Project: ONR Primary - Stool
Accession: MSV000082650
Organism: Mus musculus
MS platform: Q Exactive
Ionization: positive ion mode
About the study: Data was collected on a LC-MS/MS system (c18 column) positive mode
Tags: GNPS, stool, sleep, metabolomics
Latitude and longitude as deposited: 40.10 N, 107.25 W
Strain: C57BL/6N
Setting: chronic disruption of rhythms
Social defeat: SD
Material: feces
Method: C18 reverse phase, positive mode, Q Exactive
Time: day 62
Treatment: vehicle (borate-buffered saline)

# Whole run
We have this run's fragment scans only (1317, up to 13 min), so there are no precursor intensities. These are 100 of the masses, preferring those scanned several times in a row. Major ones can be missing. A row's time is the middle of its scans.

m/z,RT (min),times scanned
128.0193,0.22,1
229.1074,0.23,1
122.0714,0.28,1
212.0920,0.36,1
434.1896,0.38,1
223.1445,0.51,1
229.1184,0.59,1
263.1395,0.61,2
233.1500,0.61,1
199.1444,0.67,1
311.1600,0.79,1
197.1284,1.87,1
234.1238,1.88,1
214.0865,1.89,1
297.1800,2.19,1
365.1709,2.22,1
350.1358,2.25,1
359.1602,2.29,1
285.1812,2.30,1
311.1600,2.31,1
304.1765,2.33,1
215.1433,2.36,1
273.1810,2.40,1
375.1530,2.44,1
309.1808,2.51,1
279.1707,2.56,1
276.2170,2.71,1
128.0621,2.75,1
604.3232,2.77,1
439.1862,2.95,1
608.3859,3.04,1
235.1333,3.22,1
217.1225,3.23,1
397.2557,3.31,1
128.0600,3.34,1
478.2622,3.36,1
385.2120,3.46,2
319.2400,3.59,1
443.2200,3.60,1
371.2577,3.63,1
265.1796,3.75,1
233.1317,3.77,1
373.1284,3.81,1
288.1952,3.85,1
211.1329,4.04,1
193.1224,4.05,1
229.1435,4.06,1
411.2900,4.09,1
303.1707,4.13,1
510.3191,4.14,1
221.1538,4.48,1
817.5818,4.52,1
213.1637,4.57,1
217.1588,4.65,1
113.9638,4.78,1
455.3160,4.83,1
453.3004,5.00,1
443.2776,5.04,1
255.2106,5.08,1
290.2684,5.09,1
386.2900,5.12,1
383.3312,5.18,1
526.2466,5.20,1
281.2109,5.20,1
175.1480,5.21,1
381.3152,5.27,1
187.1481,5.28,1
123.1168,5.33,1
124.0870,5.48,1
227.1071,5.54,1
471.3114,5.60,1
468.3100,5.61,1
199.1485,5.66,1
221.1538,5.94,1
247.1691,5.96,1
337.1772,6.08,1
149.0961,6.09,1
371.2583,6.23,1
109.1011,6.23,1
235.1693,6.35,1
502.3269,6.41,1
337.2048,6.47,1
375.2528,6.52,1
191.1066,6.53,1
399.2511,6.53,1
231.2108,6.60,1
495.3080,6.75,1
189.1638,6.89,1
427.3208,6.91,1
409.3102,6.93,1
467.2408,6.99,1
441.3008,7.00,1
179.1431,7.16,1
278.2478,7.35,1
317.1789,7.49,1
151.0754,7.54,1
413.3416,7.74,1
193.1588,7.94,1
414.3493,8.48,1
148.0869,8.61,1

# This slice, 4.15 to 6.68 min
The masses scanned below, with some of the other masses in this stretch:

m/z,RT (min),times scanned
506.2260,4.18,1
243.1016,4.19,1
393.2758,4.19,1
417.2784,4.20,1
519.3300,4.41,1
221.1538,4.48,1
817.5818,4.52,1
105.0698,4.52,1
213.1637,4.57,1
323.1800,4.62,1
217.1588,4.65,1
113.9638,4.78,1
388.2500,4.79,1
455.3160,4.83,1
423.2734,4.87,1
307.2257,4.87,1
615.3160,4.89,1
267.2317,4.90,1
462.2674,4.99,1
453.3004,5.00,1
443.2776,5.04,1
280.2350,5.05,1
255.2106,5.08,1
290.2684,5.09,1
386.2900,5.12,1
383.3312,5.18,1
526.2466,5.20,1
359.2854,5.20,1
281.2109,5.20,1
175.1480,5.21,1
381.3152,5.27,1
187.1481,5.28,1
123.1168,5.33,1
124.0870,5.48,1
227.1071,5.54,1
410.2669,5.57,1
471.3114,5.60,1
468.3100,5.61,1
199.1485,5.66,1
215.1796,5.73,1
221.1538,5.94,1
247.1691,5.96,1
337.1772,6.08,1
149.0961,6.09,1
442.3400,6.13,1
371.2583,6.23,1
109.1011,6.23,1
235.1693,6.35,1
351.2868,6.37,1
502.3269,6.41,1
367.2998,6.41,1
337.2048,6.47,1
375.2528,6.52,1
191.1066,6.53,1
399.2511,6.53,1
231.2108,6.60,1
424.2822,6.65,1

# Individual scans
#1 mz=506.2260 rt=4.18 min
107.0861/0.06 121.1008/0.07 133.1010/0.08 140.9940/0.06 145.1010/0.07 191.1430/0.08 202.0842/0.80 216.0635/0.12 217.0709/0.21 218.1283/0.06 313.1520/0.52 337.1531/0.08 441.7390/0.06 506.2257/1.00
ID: Ion C26H33N3NaO6+, likely [M+Na]+ of C26H33N3O6; structure open. Another ion of the same compound would help confirm this.
Peak assignments:
  m/z 506.2257 C26H33N3NaO6+ precursor
  m/z 337.1531 C18H22N2NaO3+
  m/z 313.1520 C16H22N2NaO3+
  m/z 218.1283 C12H16N3O+
  m/z 217.0709 C9H13O6+
  m/z 216.0635 C10H11NNaO3+
  m/z 202.0842 C10H13NNaO2+
  m/z 191.1430 C13H19O+
  m/z 145.1010 C11H13+
  m/z 133.1010 C10H13+
  m/z 121.1008 C9H13+
  m/z 107.0861 C8H11+

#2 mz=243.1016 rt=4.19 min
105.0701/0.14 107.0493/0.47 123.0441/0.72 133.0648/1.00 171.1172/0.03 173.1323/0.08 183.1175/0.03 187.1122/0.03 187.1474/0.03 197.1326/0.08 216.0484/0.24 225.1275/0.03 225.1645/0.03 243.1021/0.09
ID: [M+H]+ of C15H14O3, probably Equol, Oc1ccc(C2COc3cc(O)ccc3C2)cc1.
Structure candidates for C15H14O3 [M+H]+, most likely first:
  Equol, Oc1ccc(C2COc3cc(O)ccc3C2)cc1 (0.88)
  something else (0.12)
Peak assignments:
  m/z 243.1021 C15H15O3+ precursor
  m/z 133.0648 C9H9O+
  m/z 123.0441 C7H7O2+
  m/z 107.0493 C7H7O+ hydroxybenzyl
  m/z 105.0701 C8H9+

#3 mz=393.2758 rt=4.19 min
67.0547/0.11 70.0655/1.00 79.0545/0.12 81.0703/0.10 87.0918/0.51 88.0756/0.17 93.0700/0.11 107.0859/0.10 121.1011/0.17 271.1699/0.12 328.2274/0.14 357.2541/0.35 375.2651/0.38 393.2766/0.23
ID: Ion C22H37N2O4+, likely [M+H]+ of C22H36N2O4; structure open.
Peak assignments:
  m/z 393.2766 C22H37N2O4+ precursor
  m/z 375.2651 C22H35N2O3+ (H2O lost)
  m/z 357.2541 C22H33N2O2+ (2 H2O lost)
  m/z 328.2274 C21H30NO2+
  m/z 121.1011 C9H13+
  m/z 107.0859 C8H11+
  m/z 93.0700 C7H9+
  m/z 88.0756 C4H10NO+
  m/z 87.0918 C4H11N2+
  m/z 81.0703 C6H9+
  m/z 79.0545 C6H7+
  m/z 70.0655 C4H8N+
  m/z 67.0547 C5H7+

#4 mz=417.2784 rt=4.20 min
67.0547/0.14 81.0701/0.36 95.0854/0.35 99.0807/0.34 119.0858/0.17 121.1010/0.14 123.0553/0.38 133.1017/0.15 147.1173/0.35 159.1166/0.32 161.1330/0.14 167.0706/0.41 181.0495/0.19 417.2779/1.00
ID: Ranked ion formulas (unconfirmed): C21H41N2O4S+ 0.60. Top candidate: [M+H]+ of C21H40N2O4S. Assuming C21H41N2O4S+: assigned ions: 181.0495 C9H9O4+, 167.0706 C9H11O3+, 161.1330 C12H17+, 159.1166 C12H15+, 147.1173 C11H15+, 133.1017 C10H13+, 123.0553 C6H7N2O+, 121.1010 C9H13+, 119.0858 C9H11+, 99.0807 C6H11O+, 95.0854 C7H11+, 81.0701 C6H9+, 67.0547 C5H7+.

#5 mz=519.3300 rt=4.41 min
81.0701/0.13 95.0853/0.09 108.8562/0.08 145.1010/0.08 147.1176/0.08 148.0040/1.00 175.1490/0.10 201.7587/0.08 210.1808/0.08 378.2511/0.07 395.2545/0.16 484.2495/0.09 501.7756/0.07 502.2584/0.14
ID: Small ions: 147.1176 C11H15+, 145.1010 C11H13+, 95.0853 C7H11+, 81.0701 C6H9+.

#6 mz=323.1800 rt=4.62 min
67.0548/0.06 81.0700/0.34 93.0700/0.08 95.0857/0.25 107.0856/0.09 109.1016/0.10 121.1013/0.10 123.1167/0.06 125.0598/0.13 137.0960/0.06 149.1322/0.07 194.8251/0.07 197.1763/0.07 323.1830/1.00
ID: Small ions: 149.1322 C11H17+, 125.0598 C7H9O2+, 123.1167 C9H15+, 121.1013 C9H13+, 109.1016 C8H13+, 107.0856 C8H11+, 95.0857 C7H11+, 93.0700 C7H9+, 81.0700 C6H9+, 67.0548 C5H7+. Ranked ion formulas (unconfirmed): C13H27N2O7+ 0.21.

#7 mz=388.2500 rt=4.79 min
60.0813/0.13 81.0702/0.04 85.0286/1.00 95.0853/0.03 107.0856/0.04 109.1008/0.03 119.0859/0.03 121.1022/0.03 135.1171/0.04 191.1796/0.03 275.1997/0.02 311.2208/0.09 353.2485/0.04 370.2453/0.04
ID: Small ions: 85.0286 C4H5O2+, 60.0813 C3H10N+. Commonly read as 85.0286 (the acylcarnitine marker), though other structures fit. Ranked ion formulas (unconfirmed): C23H34NO4+ 0.16; C20H38NO4S+ 0.12.

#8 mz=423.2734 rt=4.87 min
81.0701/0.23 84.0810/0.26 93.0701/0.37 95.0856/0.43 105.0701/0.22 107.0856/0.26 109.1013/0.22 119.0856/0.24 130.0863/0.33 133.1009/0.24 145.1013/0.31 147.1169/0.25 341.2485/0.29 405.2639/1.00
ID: Mass differences fit H2O to 405.2639. Small ions: 147.1169 C11H15+, 145.1013 C11H13+, 133.1009 C10H13+, 130.0863 C6H12NO2+, 119.0856 C9H11+, 109.1013 C8H13+, 107.0856 C8H11+, 105.0701 C8H9+, 95.0856 C7H11+, 93.0701 C7H9+, 84.0810 C5H10N+, 81.0701 C6H9+. Commonly read as 84.0810 (lysine or pipecolate immonium), though other structures fit.

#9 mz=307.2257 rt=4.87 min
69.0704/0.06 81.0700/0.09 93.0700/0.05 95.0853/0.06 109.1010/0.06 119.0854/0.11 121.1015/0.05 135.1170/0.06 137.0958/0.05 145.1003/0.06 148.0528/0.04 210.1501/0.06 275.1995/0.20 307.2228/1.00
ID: Mass differences fit CH4O to 275.1995. Small ions: 135.1170 C10H15+, 121.1015 C9H13+, 119.0854 C9H11+, 109.1010 C8H13+, 95.0853 C7H11+, 93.0700 C7H9+, 81.0700 C6H9+, 69.0704 C5H9+.

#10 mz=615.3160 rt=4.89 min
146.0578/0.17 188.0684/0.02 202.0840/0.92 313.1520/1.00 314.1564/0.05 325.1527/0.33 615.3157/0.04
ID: [M+Na]+ of C33H44N4O6, probably Urobilinogen, CCC1=C(C)C(Cc2[nH]c(Cc3[nH]c(CC4NC(=O)C(C)=C4CC)c(C)c3CCC(=O)O)c(CCC(=O)O)c2C)NC1=O. Class: Tetrapyrroles and derivatives.
Structure candidates for C33H44N4O6 [M+Na]+, most likely first:
  Urobilinogen, CCC1=C(C)C(Cc2[nH]c(Cc3[nH]c(CC4NC(=O)C(C)=C4CC)c(C)c3CCC(=O)O)c(CCC(=O)O)c2C)NC1=O (0.74)
  CCC1=C(C)C(Cc2[nH]c(Cc3[nH]c(CC4NC(=O)C(CC)=C4C)c(C)c3CCC(=O)O)c(CCC(=O)O)c2C)NC1=O (0.08)
  something else (0.18)
Peak assignments:
  m/z 615.3157 C33H44N4NaO6+ precursor
  m/z 325.1527 C17H22N2NaO3+
  m/z 202.0840 C10H13NNaO2+
  m/z 146.0578 C7H9NNaO+

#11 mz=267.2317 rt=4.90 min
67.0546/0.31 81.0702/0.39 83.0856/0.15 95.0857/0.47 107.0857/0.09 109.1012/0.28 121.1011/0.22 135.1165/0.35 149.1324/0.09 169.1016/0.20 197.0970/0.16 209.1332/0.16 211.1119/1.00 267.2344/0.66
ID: Small ions: 149.1324 C11H17+, 135.1165 C10H15+, 121.1011 C9H13+, 109.1012 C8H13+, 107.0857 C8H11+, 95.0857 C7H11+, 83.0856 C6H11+, 81.0702 C6H9+, 67.0546 C5H7+.

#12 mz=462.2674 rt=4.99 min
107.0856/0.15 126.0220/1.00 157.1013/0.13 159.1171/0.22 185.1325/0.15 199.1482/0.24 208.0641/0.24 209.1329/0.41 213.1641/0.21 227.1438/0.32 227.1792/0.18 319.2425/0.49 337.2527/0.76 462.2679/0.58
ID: Tentative composition C26H40NO4S+.
Peak assignments:
  m/z 462.2679 C26H40NO4S+ precursor
  m/z 337.2527 C24H33O+
  m/z 319.2425 C24H31+
  m/z 227.1792 C17H23+
  m/z 227.1438 C16H19O+
  m/z 213.1641 C16H21+
  m/z 209.1329 C16H17+
  m/z 208.0641 C7H14NO4S+
  m/z 199.1482 C15H19+
  m/z 185.1325 C14H17+
  m/z 159.1171 C12H15+
  m/z 157.1013 C12H13+
  m/z 126.0220 C2H8NO3S+
  m/z 107.0856 C8H11+

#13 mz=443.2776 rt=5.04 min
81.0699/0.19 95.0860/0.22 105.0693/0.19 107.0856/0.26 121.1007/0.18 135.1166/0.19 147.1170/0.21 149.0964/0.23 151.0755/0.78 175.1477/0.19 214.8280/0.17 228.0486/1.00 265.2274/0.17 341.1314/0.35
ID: Small ions: 149.0964 C10H13O+, 147.1170 C11H15+, 135.1166 C10H15+, 121.1007 C9H13+, 107.0856 C8H11+, 105.0693 C8H9+, 95.0860 C7H11+, 81.0699 C6H9+.

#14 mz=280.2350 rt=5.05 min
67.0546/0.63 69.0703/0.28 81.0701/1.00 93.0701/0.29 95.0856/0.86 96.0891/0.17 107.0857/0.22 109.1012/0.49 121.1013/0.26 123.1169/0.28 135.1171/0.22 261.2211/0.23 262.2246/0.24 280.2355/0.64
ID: Composition C18H31O2+; not identified further. The selected precursor is its M+1 isotope peak.

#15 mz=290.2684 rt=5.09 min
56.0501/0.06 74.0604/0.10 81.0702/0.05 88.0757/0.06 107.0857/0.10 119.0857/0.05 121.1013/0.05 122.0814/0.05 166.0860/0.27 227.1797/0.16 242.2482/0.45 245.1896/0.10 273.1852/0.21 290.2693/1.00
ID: Ion C16H36NO3+, likely [M+H]+ of C16H35NO3; structure open. A better scan would help confirm this.
Peak assignments:
  m/z 290.2693 C16H36NO3+ precursor
  m/z 242.2482 C15H32NO+ (CH4O2 lost)
  m/z 122.0814 C4H12NO3+
  m/z 121.1013 C9H13+
  m/z 119.0857 C9H11+
  m/z 107.0857 C8H11+
  m/z 88.0757 C4H10NO+
  m/z 81.0702 C6H9+
  m/z 74.0604 C3H8NO+
  m/z 56.0501 C3H6N+

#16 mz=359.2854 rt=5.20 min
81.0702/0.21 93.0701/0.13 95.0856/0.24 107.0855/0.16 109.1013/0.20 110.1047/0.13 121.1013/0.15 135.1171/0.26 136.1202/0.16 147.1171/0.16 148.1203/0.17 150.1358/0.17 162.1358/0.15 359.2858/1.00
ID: Small ions: 147.1171 C11H15+, 135.1171 C10H15+, 121.1013 C9H13+, 109.1013 C8H13+, 107.0855 C8H11+, 95.0856 C7H11+, 93.0701 C7H9+, 81.0702 C6H9+.

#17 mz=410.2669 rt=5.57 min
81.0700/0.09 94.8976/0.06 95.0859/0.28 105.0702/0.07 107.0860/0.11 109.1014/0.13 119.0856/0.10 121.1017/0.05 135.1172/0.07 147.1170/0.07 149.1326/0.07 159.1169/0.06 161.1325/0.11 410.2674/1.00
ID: Ranked ion formulas (unconfirmed): C19H41NO6P+ 0.69. Top candidate: [M+H]+ of C19H40NO6P. Assuming C19H41NO6P+: assigned product ions: 161.1325 C12H17+, 159.1169 C12H15+, 149.1326 C11H17+, 147.1170 C11H15+, 135.1172 C10H15+, 121.1017 C9H13+, 119.0856 C9H11+, 109.1014 C8H13+, 107.0860 C8H11+, 105.0702 C8H9+, 95.0859 C7H11+, 81.0700 C6H9+.

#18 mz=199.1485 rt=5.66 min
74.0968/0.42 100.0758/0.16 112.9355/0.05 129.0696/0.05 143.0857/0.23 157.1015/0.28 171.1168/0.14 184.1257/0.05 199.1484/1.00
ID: Composition C15H19+; not identified further.
Peak assignments:
  m/z 199.1484 C15H19+ precursor
  m/z 184.1257 C14H16+•
  m/z 171.1168 C13H15+ (C2H4 lost)
  m/z 157.1015 C12H13+ (C3H6 lost)
  m/z 143.0857 C11H11+ (C4H8 lost)
  m/z 129.0696 C10H9+ (C5H10 lost)

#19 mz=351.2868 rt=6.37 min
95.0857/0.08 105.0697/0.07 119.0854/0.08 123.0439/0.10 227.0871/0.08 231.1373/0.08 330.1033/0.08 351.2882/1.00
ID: Tentative composition C20H40NaO3+.

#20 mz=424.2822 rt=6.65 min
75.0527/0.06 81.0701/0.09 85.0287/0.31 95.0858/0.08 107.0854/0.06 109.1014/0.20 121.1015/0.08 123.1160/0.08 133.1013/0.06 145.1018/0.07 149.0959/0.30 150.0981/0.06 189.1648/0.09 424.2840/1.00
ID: Ranked ion formulas (unconfirmed): C20H43NO6P+ 0.76. Top candidate: [M+H]+ of C20H42NO6P. Assuming C20H43NO6P+: peaks explained: 189.1648 C14H21+, 149.0959 C10H13O+, 145.1018 C11H13+, 133.1013 C10H13+, 121.1015 C9H13+, 109.1014 C8H13+, 107.0854 C8H11+, 95.0858 C7H11+, 85.0287 C4H5O2+, 81.0701 C6H9+.

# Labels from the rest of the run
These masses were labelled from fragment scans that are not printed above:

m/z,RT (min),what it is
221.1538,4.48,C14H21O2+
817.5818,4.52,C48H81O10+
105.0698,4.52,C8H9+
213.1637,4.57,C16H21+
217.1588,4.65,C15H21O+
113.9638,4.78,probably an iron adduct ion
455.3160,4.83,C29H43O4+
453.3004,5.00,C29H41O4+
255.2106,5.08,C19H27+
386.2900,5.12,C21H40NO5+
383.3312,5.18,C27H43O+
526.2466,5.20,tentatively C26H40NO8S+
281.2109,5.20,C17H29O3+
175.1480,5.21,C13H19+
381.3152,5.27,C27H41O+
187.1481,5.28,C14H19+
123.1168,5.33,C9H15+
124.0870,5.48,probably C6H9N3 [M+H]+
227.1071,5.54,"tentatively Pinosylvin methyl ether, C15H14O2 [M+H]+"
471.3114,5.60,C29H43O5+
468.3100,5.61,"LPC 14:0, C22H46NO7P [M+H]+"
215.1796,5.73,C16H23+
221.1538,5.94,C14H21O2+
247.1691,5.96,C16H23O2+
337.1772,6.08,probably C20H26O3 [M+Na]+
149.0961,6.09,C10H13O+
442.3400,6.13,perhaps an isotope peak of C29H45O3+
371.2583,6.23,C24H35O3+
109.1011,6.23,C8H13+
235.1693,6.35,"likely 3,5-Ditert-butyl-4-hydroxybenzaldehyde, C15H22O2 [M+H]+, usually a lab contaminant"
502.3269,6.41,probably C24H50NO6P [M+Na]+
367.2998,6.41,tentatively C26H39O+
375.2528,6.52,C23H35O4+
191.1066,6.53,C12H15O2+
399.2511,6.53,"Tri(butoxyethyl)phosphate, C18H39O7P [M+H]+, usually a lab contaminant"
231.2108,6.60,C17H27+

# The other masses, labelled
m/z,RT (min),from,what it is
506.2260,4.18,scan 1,probably C26H33N3O6 [M+Na]+
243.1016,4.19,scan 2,"likely Equol, C15H14O3 [M+H]+"
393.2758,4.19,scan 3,probably C22H36N2O4 [M+H]+
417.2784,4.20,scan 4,not assigned
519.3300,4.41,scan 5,not assigned
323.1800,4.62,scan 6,not assigned
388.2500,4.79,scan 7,not assigned
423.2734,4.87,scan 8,not assigned
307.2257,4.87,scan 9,not assigned
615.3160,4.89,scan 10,"likely Urobilinogen, C33H44N4O6 [M+Na]+"
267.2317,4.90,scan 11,not assigned
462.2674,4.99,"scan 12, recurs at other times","tentatively C26H40NO4S+ (perhaps background, or a peak's tail)"
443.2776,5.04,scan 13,not assigned
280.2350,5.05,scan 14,perhaps an isotope peak of C18H31O2+
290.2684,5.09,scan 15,probably C16H35NO3 [M+H]+
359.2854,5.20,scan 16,not assigned
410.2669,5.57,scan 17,not assigned
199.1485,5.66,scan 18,C15H19+
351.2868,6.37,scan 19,tentatively C20H40NaO3+
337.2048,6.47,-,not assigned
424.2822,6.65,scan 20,not assigned